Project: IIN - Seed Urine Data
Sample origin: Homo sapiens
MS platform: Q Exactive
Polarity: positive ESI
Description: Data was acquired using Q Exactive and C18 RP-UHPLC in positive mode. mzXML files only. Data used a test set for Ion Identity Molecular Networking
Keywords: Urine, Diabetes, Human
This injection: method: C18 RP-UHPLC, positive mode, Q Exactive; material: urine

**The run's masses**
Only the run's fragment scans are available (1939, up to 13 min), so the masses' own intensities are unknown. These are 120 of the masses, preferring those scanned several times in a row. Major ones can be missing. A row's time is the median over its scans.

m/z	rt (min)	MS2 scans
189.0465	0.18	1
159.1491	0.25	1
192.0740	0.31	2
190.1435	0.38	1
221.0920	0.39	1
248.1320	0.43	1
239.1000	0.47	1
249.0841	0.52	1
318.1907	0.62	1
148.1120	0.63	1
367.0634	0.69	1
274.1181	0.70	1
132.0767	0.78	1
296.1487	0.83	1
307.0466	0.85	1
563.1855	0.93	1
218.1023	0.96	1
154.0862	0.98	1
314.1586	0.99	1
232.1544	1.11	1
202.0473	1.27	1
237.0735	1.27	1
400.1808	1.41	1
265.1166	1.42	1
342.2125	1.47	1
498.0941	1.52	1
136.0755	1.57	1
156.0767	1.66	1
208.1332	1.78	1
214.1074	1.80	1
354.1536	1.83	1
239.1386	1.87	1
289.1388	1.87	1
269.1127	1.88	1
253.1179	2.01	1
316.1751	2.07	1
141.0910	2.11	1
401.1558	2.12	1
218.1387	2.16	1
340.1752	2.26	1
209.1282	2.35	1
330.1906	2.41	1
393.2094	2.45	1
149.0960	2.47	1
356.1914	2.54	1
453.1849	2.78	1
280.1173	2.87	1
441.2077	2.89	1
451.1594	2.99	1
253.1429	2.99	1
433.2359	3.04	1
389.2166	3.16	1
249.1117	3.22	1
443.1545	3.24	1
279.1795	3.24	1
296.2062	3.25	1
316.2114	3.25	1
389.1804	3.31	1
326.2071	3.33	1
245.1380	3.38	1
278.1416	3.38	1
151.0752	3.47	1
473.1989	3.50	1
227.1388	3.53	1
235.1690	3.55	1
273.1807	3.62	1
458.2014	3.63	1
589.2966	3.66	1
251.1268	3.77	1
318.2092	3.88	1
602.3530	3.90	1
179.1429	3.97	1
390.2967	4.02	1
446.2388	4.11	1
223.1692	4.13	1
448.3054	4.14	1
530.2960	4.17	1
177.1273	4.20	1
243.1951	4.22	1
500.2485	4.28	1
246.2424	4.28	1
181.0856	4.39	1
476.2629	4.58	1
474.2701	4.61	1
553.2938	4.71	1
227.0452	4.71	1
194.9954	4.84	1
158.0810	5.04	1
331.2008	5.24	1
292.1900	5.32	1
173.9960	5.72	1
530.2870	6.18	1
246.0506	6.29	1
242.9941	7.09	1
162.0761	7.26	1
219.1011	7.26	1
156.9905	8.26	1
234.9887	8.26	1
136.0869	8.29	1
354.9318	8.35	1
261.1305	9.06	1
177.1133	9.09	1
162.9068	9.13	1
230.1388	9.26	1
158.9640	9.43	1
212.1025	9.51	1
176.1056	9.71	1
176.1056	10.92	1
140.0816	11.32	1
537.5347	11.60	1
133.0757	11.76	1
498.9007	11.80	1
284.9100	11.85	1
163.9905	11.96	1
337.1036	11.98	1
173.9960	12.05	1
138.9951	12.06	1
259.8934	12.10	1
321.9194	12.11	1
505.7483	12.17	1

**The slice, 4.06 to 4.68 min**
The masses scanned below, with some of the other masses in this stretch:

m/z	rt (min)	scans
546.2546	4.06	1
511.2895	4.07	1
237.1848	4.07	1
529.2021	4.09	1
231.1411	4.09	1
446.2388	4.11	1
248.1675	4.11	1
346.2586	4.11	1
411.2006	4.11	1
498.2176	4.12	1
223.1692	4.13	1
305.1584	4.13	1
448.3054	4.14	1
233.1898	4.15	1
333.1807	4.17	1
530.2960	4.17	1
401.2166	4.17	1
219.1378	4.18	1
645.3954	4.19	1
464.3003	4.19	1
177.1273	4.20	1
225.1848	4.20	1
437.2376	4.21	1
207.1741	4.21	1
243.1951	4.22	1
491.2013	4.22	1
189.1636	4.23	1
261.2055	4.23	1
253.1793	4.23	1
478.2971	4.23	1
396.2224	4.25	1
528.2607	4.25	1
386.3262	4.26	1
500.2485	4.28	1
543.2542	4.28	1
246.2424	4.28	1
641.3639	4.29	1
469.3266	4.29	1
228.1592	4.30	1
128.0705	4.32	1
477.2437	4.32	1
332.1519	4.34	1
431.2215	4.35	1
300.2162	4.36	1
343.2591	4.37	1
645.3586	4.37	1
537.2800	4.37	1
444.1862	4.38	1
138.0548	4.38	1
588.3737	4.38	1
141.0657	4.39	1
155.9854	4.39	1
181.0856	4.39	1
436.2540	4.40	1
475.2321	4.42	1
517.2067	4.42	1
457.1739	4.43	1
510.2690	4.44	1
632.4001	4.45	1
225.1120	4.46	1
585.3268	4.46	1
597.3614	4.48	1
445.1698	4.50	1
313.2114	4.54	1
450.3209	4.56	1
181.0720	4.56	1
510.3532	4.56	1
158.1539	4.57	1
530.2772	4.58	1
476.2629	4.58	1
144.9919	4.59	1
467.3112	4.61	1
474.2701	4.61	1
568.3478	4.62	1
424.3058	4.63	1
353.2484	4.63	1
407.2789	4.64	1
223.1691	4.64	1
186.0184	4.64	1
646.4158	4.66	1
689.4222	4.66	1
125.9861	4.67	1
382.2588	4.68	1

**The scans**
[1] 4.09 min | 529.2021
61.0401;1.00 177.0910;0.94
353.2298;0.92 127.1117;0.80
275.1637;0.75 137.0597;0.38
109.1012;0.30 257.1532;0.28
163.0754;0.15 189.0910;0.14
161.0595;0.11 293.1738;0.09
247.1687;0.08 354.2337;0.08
By mass alone: 127.1117 C8H15O+, 109.1012 C8H13+.

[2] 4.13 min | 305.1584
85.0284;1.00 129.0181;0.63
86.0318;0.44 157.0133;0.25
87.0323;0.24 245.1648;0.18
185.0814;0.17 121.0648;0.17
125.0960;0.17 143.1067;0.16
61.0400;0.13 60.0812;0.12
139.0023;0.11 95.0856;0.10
Best ion formula, uncertain: C14H25O7+. This spectrum alone may not be enough to confirm it. Estimated probability 0.57.
Chance of each structure for C14H24O7 [M+H]+:
- 1,4,7,10,13-pentaoxacyclononadecane-14,19-dione, O=C1CCCCC(=O)OCCOCCOCCOCCO1 0.10
- something else 0.90
Peak formulas, by exact mass:
- m/z 85.0284 C4H5O2+
- m/z 95.0856 C7H11+
- m/z 121.0648 C8H9O+
- m/z 125.0960 C8H13O+ (loss of C6H12O6)
- m/z 129.0181 C5H5O4+ (loss of C9H20O3)
- m/z 143.1067 C8H15O2+ (loss of C6H10O5)
- m/z 157.0133 C6H5O5+
- m/z 185.0814 C9H13O4+ (loss of C5H12O3)

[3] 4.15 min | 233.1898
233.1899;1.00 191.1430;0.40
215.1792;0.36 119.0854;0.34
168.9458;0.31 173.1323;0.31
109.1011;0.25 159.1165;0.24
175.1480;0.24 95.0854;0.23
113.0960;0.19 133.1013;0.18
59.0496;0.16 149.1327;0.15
Composition C16H25O+; not identified further. Estimated probability 1.00.
Peak formulas, by exact mass:
- m/z 59.0496 C3H7O+ (loss of C13H18)
- m/z 95.0854 C7H11+ (loss of C9H14O)
- m/z 109.1011 C8H13+ (loss of C8H12O)
- m/z 113.0960 C7H13O+ (loss of C9H12)
- m/z 119.0854 C9H11+ (loss of C7H14O)
- m/z 133.1013 C10H13+ (loss of C6H12O)
- m/z 149.1327 C11H17+ (loss of C5H8O)
- m/z 159.1165 C12H15+ (loss of C4H10O)
- m/z 173.1323 C13H17+ (loss of C3H8O)
- m/z 175.1480 C13H19+ (loss of C3H6O)
- m/z 191.1430 C13H19O+ (loss of C3H6)
- m/z 215.1792 C16H23+ (loss of H2O)
- m/z 233.1899 C16H25O+ precursor

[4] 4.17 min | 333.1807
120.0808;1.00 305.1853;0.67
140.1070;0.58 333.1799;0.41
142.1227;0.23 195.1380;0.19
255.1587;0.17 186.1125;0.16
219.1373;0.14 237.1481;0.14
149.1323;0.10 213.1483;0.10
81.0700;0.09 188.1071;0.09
Likely formula C18H24N2O4 ([M+H]+, ion C18H25N2O4+). Estimated probability 0.74.
Peak formulas, by exact mass:
- m/z 81.0700 C6H9+
- m/z 120.0808 C8H10N+
- m/z 140.1070 C8H14NO+ (loss of C10H11NO3)
- m/z 142.1227 C8H16NO+ (loss of C10H9NO3)
- m/z 149.1323 C11H17+ (loss of C7H8N2O4)
- m/z 186.1125 C9H16NO3+ (loss of C9H9NO)
- m/z 188.1071 C12H14NO+ (loss of C6H11NO3)
- m/z 195.1380 C12H19O2+ (loss of C6H6N2O2)
- m/z 213.1483 C12H21O3+ (loss of C6H4N2O)
- m/z 219.1373 C14H19O2+ (loss of C4H6N2O2)
- m/z 237.1481 C14H21O3+ (loss of C4H4N2O)
- m/z 255.1587 C14H23O4+ (loss of C4H2N2)
- m/z 305.1853 C17H25N2O3+ (loss of CO)
- m/z 333.1799 C18H25N2O4+ precursor

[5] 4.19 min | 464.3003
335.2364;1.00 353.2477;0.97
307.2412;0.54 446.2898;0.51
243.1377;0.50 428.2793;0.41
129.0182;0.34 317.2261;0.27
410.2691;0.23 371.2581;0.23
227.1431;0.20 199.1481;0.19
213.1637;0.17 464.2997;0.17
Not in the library, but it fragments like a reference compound (CC(CCC(=O)OCCN)C1CCC2C3C(O)CC4CC(O)CCC4(C)C3CC(=O)C12C) offset by +13.9793 = +O -H2. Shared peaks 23, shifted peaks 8. That gives C26H41NO6 ([M+H]+). The link is tentative.
Peak formulas, by exact mass:
- m/z 199.1481 C15H19+
- m/z 213.1637 C16H21+
- m/z 227.1431 C16H19O+
- m/z 243.1377 C16H19O2+
- m/z 307.2412 C23H31+
- m/z 317.2261 C24H29+
- m/z 335.2364 C24H31O+
- m/z 353.2477 C24H33O2+
- m/z 371.2581 C24H35O3+ (loss of C2H7NO3)
- m/z 410.2691 C26H36NO3+ (loss of 3 H2O)
- m/z 428.2793 C26H38NO4+ (loss of 2 H2O)
- m/z 446.2898 C26H40NO5+ (loss of H2O)
- m/z 464.2997 C26H42NO6+ precursor

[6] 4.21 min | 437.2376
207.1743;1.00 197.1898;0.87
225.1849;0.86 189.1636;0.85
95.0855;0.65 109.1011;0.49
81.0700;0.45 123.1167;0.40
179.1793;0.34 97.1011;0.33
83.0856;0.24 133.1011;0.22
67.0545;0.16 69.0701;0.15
Likely formula C20H36O10 ([M+H]+, ion C20H37O10+). Estimated probability 0.98. Likely class: Fatty Acyls.
Peak formulas, by exact mass:
- m/z 67.0545 C5H7+
- m/z 69.0701 C5H9+
- m/z 81.0700 C6H9+
- m/z 83.0856 C6H11+
- m/z 95.0855 C7H11+
- m/z 97.1011 C7H13+
- m/z 109.1011 C8H13+
- m/z 123.1167 C9H15+
- m/z 133.1011 C10H13+
- m/z 179.1793 C13H23+
- m/z 189.1636 C14H21+
- m/z 197.1898 C13H25O+
- m/z 207.1743 C14H23O+
- m/z 225.1849 C14H25O2+

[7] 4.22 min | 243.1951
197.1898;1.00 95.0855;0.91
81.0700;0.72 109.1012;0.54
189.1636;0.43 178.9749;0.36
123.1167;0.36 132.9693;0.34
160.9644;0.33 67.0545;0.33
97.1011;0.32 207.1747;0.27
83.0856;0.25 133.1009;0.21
Likely formula C14H26O3 ([M+H]+, ion C14H27O3+). Estimated probability 0.88.
Chance of each structure for C14H26O3 [M+H]+:
- 13-keto myristic acid, CC(=O)CCCCCCCCCCCC(=O)O 0.11
- something else 0.89
Peak formulas, by exact mass:
- m/z 67.0545 C5H7+ (loss of C9H20O3)
- m/z 81.0700 C6H9+ (loss of C8H18O3)
- m/z 83.0856 C6H11+ (loss of C8H16O3)
- m/z 95.0855 C7H11+ (loss of C7H16O3)
- m/z 97.1011 C7H13+ (loss of C7H14O3)
- m/z 109.1012 C8H13+ (loss of C6H14O3)
- m/z 123.1167 C9H15+ (loss of C5H12O3)
- m/z 133.1009 C10H13+
- m/z 189.1636 C14H21+ (loss of 3 H2O)
- m/z 197.1898 C13H25O+ (loss of CH2O2)
- m/z 207.1747 C14H23O+ (loss of 2 H2O)

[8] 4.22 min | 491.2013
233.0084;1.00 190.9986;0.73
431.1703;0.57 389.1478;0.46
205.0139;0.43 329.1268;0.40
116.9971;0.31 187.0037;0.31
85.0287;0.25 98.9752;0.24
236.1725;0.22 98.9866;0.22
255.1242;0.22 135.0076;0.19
Likely calcium adduct ion: CaC18H38NO10Na+. Estimated probability 0.52.

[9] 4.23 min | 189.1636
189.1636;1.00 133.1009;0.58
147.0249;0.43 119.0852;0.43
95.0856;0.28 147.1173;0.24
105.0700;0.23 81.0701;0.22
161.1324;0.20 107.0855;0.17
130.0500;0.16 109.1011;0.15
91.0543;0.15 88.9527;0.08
Composition C14H21+; not identified further. Estimated probability 0.99.
Peak formulas, by exact mass:
- m/z 81.0701 C6H9+ (loss of C8H12)
- m/z 91.0543 C7H7+ (loss of C7H14)
- m/z 95.0856 C7H11+ (loss of C7H10)
- m/z 105.0700 C8H9+ (loss of C6H12)
- m/z 107.0855 C8H11+ (loss of C6H10)
- m/z 109.1011 C8H13+ (loss of C6H8)
- m/z 119.0852 C9H11+ (loss of C5H10)
- m/z 133.1009 C10H13+ (loss of C4H8)
- m/z 147.1173 C11H15+ (loss of C3H6)
- m/z 161.1324 C12H17+ (loss of C2H4)
- m/z 189.1636 C14H21+ precursor

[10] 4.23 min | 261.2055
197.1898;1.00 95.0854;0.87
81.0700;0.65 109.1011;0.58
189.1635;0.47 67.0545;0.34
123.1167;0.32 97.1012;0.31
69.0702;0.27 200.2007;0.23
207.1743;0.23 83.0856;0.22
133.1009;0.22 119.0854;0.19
Likely formula C14H28O4 ([M+H]+, ion C14H29O4+). Estimated probability 1.00.
Chance of each structure for C14H28O4 [M+H]+:
- 2,14-dihydroxytetradecanoic acid, O=C(O)C(O)CCCCCCCCCCCCO 0.43
- something else 0.57
Peak formulas, by exact mass:
- m/z 67.0545 C5H7+
- m/z 69.0702 C5H9+ (loss of C9H20O4)
- m/z 81.0700 C6H9+
- m/z 83.0856 C6H11+ (loss of C8H18O4)
- m/z 95.0854 C7H11+
- m/z 97.1012 C7H13+ (loss of C7H16O4)
- m/z 109.1011 C8H13+
- m/z 119.0854 C9H11+
- m/z 123.1167 C9H15+
- m/z 133.1009 C10H13+
- m/z 189.1635 C14H21+
- m/z 197.1898 C13H25O+ (loss of CH2O2 + H2O)
- m/z 207.1743 C14H23O+ (loss of 3 H2O)

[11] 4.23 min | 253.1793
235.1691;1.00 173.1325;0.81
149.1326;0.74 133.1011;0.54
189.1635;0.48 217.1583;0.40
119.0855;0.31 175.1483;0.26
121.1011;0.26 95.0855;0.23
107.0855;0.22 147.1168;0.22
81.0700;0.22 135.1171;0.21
Level 3: related to the [M+H-H2O]+ ion of 5-hydroxyculmorin, CC1(C)C(O)CCC2(C)C3C(O)CC2(C)C(O)C31, with +O (+15.9949 Da). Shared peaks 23, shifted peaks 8. That gives C15H25O3+. The link is tentative.
Peak formulas, by exact mass:
- m/z 81.0700 C6H9+ (loss of C9H16O3)
- m/z 95.0855 C7H11+ (loss of C8H14O3)
- m/z 107.0855 C8H11+ (loss of C7H14O3)
- m/z 119.0855 C9H11+ (loss of C6H14O3)
- m/z 121.1011 C9H13+ (loss of C6H12O3)
- m/z 133.1011 C10H13+ (loss of C5H12O3)
- m/z 135.1171 C10H15+ (loss of C5H10O3)
- m/z 147.1168 C11H15+ (loss of C4H10O3)
- m/z 149.1326 C11H17+ (loss of C4H8O3)
- m/z 173.1325 C13H17+
- m/z 175.1483 C13H19+ (loss of C2H6O3)
- m/z 217.1583 C15H21O+ (loss of 2 H2O)
- m/z 235.1691 C15H23O2+ (loss of H2O)

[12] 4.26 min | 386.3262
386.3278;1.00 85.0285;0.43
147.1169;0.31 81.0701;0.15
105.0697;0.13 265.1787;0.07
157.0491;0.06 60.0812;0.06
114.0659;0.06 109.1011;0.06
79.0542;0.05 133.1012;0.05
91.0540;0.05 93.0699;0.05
Best ion formula, uncertain: C22H44NO4+. Estimated probability 0.60.
Peak formulas, by exact mass:
- m/z 60.0812 C3H10N+
- m/z 79.0542 C6H7+
- m/z 81.0701 C6H9+
- m/z 85.0285 C4H5O2+
- m/z 91.0540 C7H7+
- m/z 93.0699 C7H9+
- m/z 105.0697 C8H9+
- m/z 109.1011 C8H13+
- m/z 133.1012 C10H13+
- m/z 147.1169 C11H15+
- m/z 157.0491 C7H9O4+
- m/z 386.3278 C22H44NO4+ precursor

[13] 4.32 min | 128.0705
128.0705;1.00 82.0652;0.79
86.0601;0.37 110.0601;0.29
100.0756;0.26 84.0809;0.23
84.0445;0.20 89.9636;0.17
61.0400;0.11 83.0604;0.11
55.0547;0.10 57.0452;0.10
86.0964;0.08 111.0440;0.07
Composition C6H10NO2+; not identified further. Estimated probability 1.00.
Peak formulas, by exact mass:
- m/z 55.0547 C4H7+ (loss of C2H3NO2)
- m/z 82.0652 C5H8N+ (loss of CH2O2)
- m/z 84.0445 C4H6NO+ (loss of C2H4O)
- m/z 84.0809 C5H10N+ (loss of CO2)
- m/z 86.0601 C4H8NO+ (loss of C2H2O)
- m/z 100.0756 C5H10NO+ (loss of CO)
- m/z 110.0601 C6H8NO+ (loss of H2O)
- m/z 111.0440 C6H7O2+ (loss of NH3)
- m/z 128.0705 C6H10NO2+ precursor

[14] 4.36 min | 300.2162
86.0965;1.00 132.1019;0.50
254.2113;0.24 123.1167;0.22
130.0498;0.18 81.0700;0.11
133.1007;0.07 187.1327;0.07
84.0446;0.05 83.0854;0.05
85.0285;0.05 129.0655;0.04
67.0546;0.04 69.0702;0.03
Likely formula C16H29NO4 ([M+H]+, ion C16H30NO4+). Estimated probability 0.97. Likely class: Carboxylic acids and derivatives.
Peak formulas, by exact mass:
- m/z 81.0700 C6H9+
- m/z 83.0854 C6H11+
- m/z 84.0446 C4H6NO+
- m/z 85.0285 C4H5O2+
- m/z 86.0965 C5H12N+
- m/z 123.1167 C9H15+ (loss of C7H15NO4)
- m/z 130.0498 C5H8NO3+ (loss of C11H22O)
- m/z 132.1019 C6H14NO2+ (loss of C10H16O2)
- m/z 133.1007 C10H13+
- m/z 187.1327 C10H19O3+ (loss of C6H11NO)
- m/z 254.2113 C15H28NO2+ (loss of CH2O2)

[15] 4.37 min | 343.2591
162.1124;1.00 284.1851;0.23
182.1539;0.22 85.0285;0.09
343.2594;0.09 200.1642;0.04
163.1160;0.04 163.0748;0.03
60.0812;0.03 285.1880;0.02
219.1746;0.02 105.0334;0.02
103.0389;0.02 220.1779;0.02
Best ion formula, uncertain: C18H35N2O4+. Estimated probability 0.51.
Peak formulas, by exact mass:
- m/z 85.0285 C4H5O2+
- m/z 162.1124 C7H16NO3+ (loss of C11H19NO)
- m/z 182.1539 C11H20NO+ (loss of C7H15NO3)
- m/z 200.1642 C11H22NO2+ (loss of C7H13NO2)
- m/z 284.1851 C15H26NO4+ (loss of C3H9N)
- m/z 343.2594 C18H35N2O4+ precursor

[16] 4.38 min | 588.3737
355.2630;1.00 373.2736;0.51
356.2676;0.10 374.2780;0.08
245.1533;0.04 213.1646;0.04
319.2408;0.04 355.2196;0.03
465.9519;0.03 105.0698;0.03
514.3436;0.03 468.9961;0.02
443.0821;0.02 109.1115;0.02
Composition C30H54NO10+; not identified further. This scan alone may not settle the call. Some main peaks are unassigned, so the spectrum may be mixed.

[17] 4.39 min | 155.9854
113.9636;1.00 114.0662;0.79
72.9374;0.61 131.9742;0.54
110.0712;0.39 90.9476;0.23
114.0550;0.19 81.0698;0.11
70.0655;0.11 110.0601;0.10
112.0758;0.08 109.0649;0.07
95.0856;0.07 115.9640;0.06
Likely iron adduct ion: FeC3H6N3O+. Estimated probability 0.97.

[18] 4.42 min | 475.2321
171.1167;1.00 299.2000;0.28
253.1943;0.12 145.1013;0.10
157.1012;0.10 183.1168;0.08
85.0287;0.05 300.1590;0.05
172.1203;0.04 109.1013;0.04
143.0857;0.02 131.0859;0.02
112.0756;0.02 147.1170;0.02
Likely formula C26H34O8 ([M+H]+, ion C26H35O8+). Estimated probability 0.90.
Peak formulas, by exact mass:
- m/z 85.0287 C4H5O2+
- m/z 109.1013 C8H13+
- m/z 145.1013 C11H13+
- m/z 157.1012 C12H13+
- m/z 171.1167 C13H15+
- m/z 183.1168 C14H15+
- m/z 253.1943 C19H25+
- m/z 299.2000 C20H27O2+ (loss of C6H8O6)

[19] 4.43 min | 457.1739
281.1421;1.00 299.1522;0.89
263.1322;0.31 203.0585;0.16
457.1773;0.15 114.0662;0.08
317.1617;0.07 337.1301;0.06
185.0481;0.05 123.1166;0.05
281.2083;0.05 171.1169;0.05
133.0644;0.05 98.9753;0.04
Losses from the precursor: C6H8O6 to 281.1421. By mass alone: 114.0662 C4H8N3O+.

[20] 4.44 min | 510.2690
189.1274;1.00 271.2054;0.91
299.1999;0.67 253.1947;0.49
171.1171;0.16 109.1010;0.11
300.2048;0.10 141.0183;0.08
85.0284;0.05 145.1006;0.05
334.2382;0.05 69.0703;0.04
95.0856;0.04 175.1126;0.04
Likely formula C26H36O9 ([M+NH4]+, ion C26H40NO9+). Estimated probability 0.96. Likely class: Prenol lipids.
Peak formulas, by exact mass:
- m/z 69.0703 C5H9+
- m/z 85.0284 C4H5O2+
- m/z 95.0856 C7H11+
- m/z 109.1010 C8H13+
- m/z 141.0183 C6H5O4+
- m/z 145.1006 C11H13+
- m/z 171.1171 C13H15+
- m/z 175.1126 C12H15O+
- m/z 189.1274 C13H17O+
- m/z 253.1947 C19H25+
- m/z 271.2054 C19H27O+
- m/z 299.1999 C20H27O2+
- m/z 334.2382 C20H32NO3+ (loss of C6H8O6)

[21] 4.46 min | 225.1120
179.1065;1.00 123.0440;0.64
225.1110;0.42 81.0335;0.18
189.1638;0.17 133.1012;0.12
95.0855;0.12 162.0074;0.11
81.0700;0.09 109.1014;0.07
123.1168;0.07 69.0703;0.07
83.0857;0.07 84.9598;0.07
Likely formula C12H16O4 ([M+H]+, ion C12H17O4+). Estimated probability 0.98.
Peak formulas, by exact mass:
- m/z 69.0703 C5H9+ (loss of C7H8O4)
- m/z 81.0335 C5H5O+ (loss of C7H12O3)
- m/z 81.0700 C6H9+ (loss of C6H8O4)
- m/z 83.0857 C6H11+ (loss of C6H6O4)
- m/z 95.0855 C7H11+ (loss of C5H6O4)
- m/z 109.1014 C8H13+ (loss of C4H4O4)
- m/z 123.0440 C7H7O2+ (loss of C5H10O2)
- m/z 123.1168 C9H15+ (loss of C3H2O4)
- m/z 133.1012 C10H13+ (loss of C2H4O4)
- m/z 179.1065 C11H15O2+ (loss of CH2O2)
- m/z 225.1110 C12H17O4+ precursor

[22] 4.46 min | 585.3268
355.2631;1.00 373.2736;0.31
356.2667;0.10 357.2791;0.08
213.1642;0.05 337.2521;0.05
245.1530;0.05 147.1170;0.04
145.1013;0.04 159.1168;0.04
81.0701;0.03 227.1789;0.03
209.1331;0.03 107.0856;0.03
Likely formula C30H48O11 ([M+H]+, ion C30H49O11+). Estimated probability 0.71. Likely class: Steroids and steroid derivatives.
Chance of each structure for C30H48O11 [M+H]+:
- hyocholate 6-O-(beta-glucuronate), CC(CCC(=O)O)C1CCC2C3C(O)C(OC4OC(C(=O)O)C(O)C(O)C4O)C4CC(O)CCC4(C)C3CCC12C 0.08
- CC(CCC(=O)O)C1CCC2C3C(OC4OC(C(=O)O)C(O)C(O)C4O)C(O)C4CC(O)CCC4(C)C3CCC12C 0.06
- something else 0.86
Peak formulas, by exact mass:
- m/z 213.1642 C16H21+
- m/z 245.1530 C16H21O2+
- m/z 355.2631 C24H35O2+
- m/z 357.2791 C24H37O2+
- m/z 373.2736 C24H37O3+

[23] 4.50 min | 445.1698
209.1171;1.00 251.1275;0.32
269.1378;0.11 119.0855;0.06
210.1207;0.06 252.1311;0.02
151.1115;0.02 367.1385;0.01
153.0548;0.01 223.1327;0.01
Likely formula C20H28O11 ([M+H]+, ion C20H29O11+). Estimated probability 0.90.
Chance of each structure for C20H28O11 [M+H]+:
- CCCCCc1oc(CCC(=O)OC2OC(C(=O)O)C(O)C(O)C2O)c(C(=O)O)c1C (in silico) 0.11
- something else 0.89
Peak formulas, by exact mass:
- m/z 119.0855 C9H11+
- m/z 209.1171 C12H17O3+
- m/z 251.1275 C14H19O4+ (loss of C6H10O7)
- m/z 269.1378 C14H21O5+ (loss of C6H8O6)

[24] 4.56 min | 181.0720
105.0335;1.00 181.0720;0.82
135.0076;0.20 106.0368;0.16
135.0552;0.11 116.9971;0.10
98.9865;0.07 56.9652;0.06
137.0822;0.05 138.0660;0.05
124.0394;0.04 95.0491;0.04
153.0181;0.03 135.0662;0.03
Likely formula C7H8N4O2 ([M+H]+, ion C7H9N4O2+).

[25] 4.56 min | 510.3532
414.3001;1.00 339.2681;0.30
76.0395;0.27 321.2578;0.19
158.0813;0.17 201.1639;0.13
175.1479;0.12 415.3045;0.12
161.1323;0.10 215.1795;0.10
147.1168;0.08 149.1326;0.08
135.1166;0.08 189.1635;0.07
Best ion formula, uncertain: C27H48N3O6+. Another ion of the same compound would help confirm this. Estimated probability 0.78.
Peak formulas, by exact mass:
- m/z 76.0395 C2H6NO2+
- m/z 135.1166 C10H15+
- m/z 147.1168 C11H15+
- m/z 149.1326 C11H17+
- m/z 158.0813 C7H12NO3+
- m/z 161.1323 C12H17+
- m/z 175.1479 C13H19+
- m/z 189.1635 C14H21+
- m/z 201.1639 C15H21+
- m/z 215.1795 C16H23+
- m/z 321.2578 C24H33+
- m/z 339.2681 C24H35O+
- m/z 414.3001 C26H40NO3+

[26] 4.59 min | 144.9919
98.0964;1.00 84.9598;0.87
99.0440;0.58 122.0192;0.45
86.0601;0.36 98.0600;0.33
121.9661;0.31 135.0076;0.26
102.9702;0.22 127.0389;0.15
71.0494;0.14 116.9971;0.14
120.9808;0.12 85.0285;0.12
Losses from the precursor: CO to 116.9971.

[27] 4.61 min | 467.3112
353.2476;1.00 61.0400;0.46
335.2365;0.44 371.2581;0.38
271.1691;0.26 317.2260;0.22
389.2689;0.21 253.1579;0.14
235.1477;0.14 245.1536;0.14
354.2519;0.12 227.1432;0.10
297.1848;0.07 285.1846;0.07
Ranked ion formulas (unconfirmed): C25H43N2O6+ 0.53. If C25H43N2O6+: assigned product ions: 389.2689 C24H37O4+, 371.2581 C24H35O3+, 353.2476 C24H33O2+, 335.2365 C24H31O+, 317.2260 C24H29+, 253.1579 C18H21O+, 245.1536 C16H21O2+, 235.1477 C18H19+, 227.1432 C16H19O+.

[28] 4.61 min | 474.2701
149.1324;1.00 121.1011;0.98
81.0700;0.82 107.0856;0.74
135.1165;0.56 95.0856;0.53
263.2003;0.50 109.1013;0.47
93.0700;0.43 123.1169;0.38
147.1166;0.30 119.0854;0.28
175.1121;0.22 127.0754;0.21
Likely formula C23H36O9 ([M+NH4]+, ion C23H40NO9+). Estimated probability 0.95.
Peak formulas, by exact mass:
- m/z 81.0700 C6H9+
- m/z 93.0700 C7H9+
- m/z 95.0856 C7H11+
- m/z 107.0856 C8H11+
- m/z 109.1013 C8H13+
- m/z 119.0854 C9H11+
- m/z 121.1011 C9H13+
- m/z 123.1169 C9H15+
- m/z 127.0754 C7H11O2+
- m/z 135.1165 C10H15+
- m/z 147.1166 C11H15+
- m/z 149.1324 C11H17+
- m/z 175.1121 C12H15O+
- m/z 263.2003 C17H27O2+

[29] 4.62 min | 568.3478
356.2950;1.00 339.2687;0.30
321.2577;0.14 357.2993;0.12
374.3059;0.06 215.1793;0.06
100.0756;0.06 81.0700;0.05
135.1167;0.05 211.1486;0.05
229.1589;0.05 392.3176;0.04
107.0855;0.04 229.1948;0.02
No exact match. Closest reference: a known compound, CC(CCC(=O)O)C1CCC2C3CCC4CC(OC5OC(C(=O)O)C(O)C(O)C5O)CCC4(C)C3CC(O)C12C ([M+H]+ 569.3320), shifted by -0.9840 (+HN -O). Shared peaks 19, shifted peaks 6. Ion C30H50NO9+, neutral C30H49NO9. The scaffold is a hypothesis.
Peak formulas, by exact mass:
- m/z 107.0855 C8H11+
- m/z 135.1167 C10H15+
- m/z 211.1486 C16H19+
- m/z 215.1793 C16H23+
- m/z 229.1589 C16H21O+
- m/z 229.1948 C17H25+
- m/z 339.2687 C24H35O+
- m/z 356.2950 C24H38NO+

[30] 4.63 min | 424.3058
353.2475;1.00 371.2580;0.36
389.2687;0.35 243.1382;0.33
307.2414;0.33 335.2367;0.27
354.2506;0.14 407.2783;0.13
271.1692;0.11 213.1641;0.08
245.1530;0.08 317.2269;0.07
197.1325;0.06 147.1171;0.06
Likely 3-alpha-7-beta-12-keto, CC(CCC(=O)O)C1CCC2C3C(O)CC4CC(O)CCC4(C)C3CC(=O)C12C (C24H38O5, [M+NH4]+). Estimated probability 0.81. Likely class: Steroids and steroid derivatives.
Chance of each structure for C24H38O5 [M+NH4]+:
- 3-alpha-7-beta-12-keto, CC(CCC(=O)O)C1CCC2C3C(O)CC4CC(O)CCC4(C)C3CC(=O)C12C 0.81
- something else 0.19
Peak formulas, by exact mass:
- m/z 147.1171 C11H15+
- m/z 197.1325 C15H17+
- m/z 213.1641 C16H21+
- m/z 307.2414 C23H31+
- m/z 335.2367 C24H31O+
- m/z 353.2475 C24H33O2+
- m/z 371.2580 C24H35O3+ (loss of 2 H2O + NH3)
- m/z 389.2687 C24H37O4+ (loss of H2O + NH3)
- m/z 407.2783 C24H39O5+ (loss of NH3)

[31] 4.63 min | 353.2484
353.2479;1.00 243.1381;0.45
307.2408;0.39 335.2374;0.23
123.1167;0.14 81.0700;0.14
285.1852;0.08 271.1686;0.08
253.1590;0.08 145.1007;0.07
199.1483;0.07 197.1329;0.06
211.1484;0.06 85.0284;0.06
Composition C24H33O2+; not identified further. This scan alone may not settle the call. Estimated probability 0.91.
Peak formulas, by exact mass:
- m/z 81.0700 C6H9+
- m/z 85.0284 C4H5O2+
- m/z 123.1167 C9H15+
- m/z 145.1007 C11H13+
- m/z 197.1329 C15H17+ (loss of C9H16O2)
- m/z 199.1483 C15H19+ (loss of C9H14O2)
- m/z 211.1484 C16H19+ (loss of C8H14O2)
- m/z 243.1381 C16H19O2+ (loss of C8H14)
- m/z 253.1590 C18H21O+ (loss of C6H12O)
- m/z 271.1686 C18H23O2+ (loss of C6H10)
- m/z 285.1852 C19H25O2+ (loss of C5H8)
- m/z 307.2408 C23H31+ (loss of CH2O2)
- m/z 335.2374 C24H31O+ (loss of H2O)
- m/z 353.2479 C24H33O2+ precursor

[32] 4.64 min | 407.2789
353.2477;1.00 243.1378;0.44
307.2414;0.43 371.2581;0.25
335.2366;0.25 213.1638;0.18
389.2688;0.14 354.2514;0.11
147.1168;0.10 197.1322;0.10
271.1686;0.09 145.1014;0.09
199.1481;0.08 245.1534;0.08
Comes out with scan 30, and together they fit one molecule, C24H38O5, as [M+NH4]+ there and [M+H]+ here. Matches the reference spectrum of 3-alpha-7-beta-12-keto. Formula C24H38O5, ion [M+H]+, structure CC(CCC(=O)O)C1CCC2C3C(O)CC4CC(O)CCC4(C)C3CC(=O)C12C. Class: Steroids and steroid derivatives.
Peak formulas, by exact mass:
- m/z 145.1014 C11H13+
- m/z 147.1168 C11H15+
- m/z 197.1322 C15H17+
- m/z 199.1481 C15H19+
- m/z 213.1638 C16H21+ (loss of C8H18O5)
- m/z 245.1534 C16H21O2+ (loss of C8H18O3)
- m/z 307.2414 C23H31+
- m/z 335.2366 C24H31O+
- m/z 353.2477 C24H33O2+ (loss of 3 H2O)
- m/z 371.2581 C24H35O3+ (loss of 2 H2O)
- m/z 389.2688 C24H37O4+ (loss of H2O)

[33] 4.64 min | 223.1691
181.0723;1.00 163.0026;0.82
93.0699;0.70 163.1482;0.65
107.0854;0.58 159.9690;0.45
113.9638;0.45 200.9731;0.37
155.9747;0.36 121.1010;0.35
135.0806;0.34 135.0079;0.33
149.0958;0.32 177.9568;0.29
Best ion formula, uncertain: C14H23O2+. Some main peaks are unassigned, so the spectrum may be mixed.

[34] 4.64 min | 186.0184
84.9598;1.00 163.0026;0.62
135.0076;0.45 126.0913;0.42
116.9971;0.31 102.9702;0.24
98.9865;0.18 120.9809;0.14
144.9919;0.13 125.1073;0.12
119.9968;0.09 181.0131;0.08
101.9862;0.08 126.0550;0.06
Not annotated.

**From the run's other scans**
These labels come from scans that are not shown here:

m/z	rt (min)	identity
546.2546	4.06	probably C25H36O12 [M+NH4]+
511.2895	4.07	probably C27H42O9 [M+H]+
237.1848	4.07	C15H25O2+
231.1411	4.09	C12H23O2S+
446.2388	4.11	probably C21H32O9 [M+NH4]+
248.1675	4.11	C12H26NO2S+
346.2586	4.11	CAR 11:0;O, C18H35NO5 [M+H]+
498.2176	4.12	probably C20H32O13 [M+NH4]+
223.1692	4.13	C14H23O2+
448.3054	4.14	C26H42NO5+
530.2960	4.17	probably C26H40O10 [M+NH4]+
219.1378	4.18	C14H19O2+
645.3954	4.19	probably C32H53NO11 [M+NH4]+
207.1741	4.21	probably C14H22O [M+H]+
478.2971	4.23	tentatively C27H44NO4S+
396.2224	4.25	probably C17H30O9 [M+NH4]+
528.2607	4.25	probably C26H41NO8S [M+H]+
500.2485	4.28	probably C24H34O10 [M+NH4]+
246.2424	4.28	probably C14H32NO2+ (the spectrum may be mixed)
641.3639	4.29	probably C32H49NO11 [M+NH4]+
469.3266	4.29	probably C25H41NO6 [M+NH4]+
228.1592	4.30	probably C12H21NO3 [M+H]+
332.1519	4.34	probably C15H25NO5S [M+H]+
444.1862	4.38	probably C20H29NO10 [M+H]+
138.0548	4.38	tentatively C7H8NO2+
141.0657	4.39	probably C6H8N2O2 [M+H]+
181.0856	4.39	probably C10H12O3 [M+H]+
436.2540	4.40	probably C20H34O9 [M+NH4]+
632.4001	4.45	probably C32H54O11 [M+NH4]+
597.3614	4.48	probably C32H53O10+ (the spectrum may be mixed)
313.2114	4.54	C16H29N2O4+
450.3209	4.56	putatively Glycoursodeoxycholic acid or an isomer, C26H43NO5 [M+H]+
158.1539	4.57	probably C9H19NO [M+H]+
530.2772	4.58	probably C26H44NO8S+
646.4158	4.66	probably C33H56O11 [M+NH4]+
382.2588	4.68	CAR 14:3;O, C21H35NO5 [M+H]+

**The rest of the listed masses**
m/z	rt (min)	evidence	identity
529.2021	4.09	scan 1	unassigned
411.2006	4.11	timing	probably [M+H-H2O]+ of the molecule that gives 446.2388 (C21H32O9)
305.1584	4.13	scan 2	tentatively C14H25O7+
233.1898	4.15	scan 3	C16H25O+
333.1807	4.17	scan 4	probably C18H24N2O4 [M+H]+
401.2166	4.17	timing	probably [M+H-2H2O]+ of the molecule that gives 437.2376 (C20H36O10)
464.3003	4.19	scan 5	probably C26H41NO6 [M+H]+
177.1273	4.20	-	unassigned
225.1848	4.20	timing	probably [M+H-2H2O]+ of the molecule that gives 261.2055 (C14H28O4)
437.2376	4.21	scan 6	probably C20H36O10 [M+H]+
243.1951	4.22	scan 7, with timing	probably [M+H-H2O]+ of the molecule that gives 261.2055 (C14H28O4)
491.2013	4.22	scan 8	probably a calcium adduct ion
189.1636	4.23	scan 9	C14H21+
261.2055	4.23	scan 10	probably C14H28O4 [M+H]+
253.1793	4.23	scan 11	C15H25O3+
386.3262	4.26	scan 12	tentatively C22H44NO4+
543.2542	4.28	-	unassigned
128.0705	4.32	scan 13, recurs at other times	C6H10NO2+ (perhaps background, or a peak's tail)
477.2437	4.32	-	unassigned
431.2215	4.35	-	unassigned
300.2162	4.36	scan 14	probably C16H29NO4 [M+H]+
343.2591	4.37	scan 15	tentatively C18H35N2O4+
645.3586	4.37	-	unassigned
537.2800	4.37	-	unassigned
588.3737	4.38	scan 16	probably C30H54NO10+ (the spectrum may be mixed)
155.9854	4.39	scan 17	probably an iron adduct ion
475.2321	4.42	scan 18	probably C26H34O8 [M+H]+
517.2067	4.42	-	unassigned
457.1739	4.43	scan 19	unassigned
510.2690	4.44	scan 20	probably C26H36O9 [M+NH4]+
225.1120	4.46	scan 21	probably C12H16O4 [M+H]+
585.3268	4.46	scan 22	probably C30H48O11 [M+H]+
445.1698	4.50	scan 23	probably C20H28O11 [M+H]+
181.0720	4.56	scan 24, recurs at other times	probably C7H8N4O2 [M+H]+ (perhaps background, or a peak's tail)
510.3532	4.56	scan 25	tentatively C27H48N3O6+
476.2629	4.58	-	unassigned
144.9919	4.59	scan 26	unassigned
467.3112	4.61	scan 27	unassigned
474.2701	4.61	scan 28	probably C23H36O9 [M+NH4]+
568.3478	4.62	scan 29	probably C30H49NO9 [M+H]+
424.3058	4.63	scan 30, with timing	probably [M+NH4]+ of the molecule that gives 407.2789 (putatively 3-alpha-7-beta-12-keto)
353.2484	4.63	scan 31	probably C24H33O2+
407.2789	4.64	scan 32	putatively 3-alpha-7-beta-12-keto, C24H38O5 [M+H]+
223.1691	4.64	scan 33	tentatively C14H23O2+ (the spectrum may be mixed)
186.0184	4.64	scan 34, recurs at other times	unassigned (perhaps background, or a peak's tail)
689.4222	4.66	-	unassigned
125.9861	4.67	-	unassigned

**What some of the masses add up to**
- At 4.11 min, 2 masses probably come from one molecule, C21H32O9: 446.2388 [M+NH4]+ and 411.2006 [M+H-H2O]+.
- At 4.21 min, 2 masses probably come from one molecule, C20H36O10: 437.2376 [M+H]+ and 401.2166 [M+H-2H2O]+.
- At 4.23 min, 3 masses probably come from one molecule, C14H28O4: 261.2055 [M+H]+, 243.1951 [M+H-H2O]+ and 225.1848 [M+H-2H2O]+.
- At 4.64 min, 2 masses probably come from one molecule, putatively 3-alpha-7-beta-12-keto (C24H38O5): 407.2789 [M+H]+ and 424.3058 [M+NH4]+.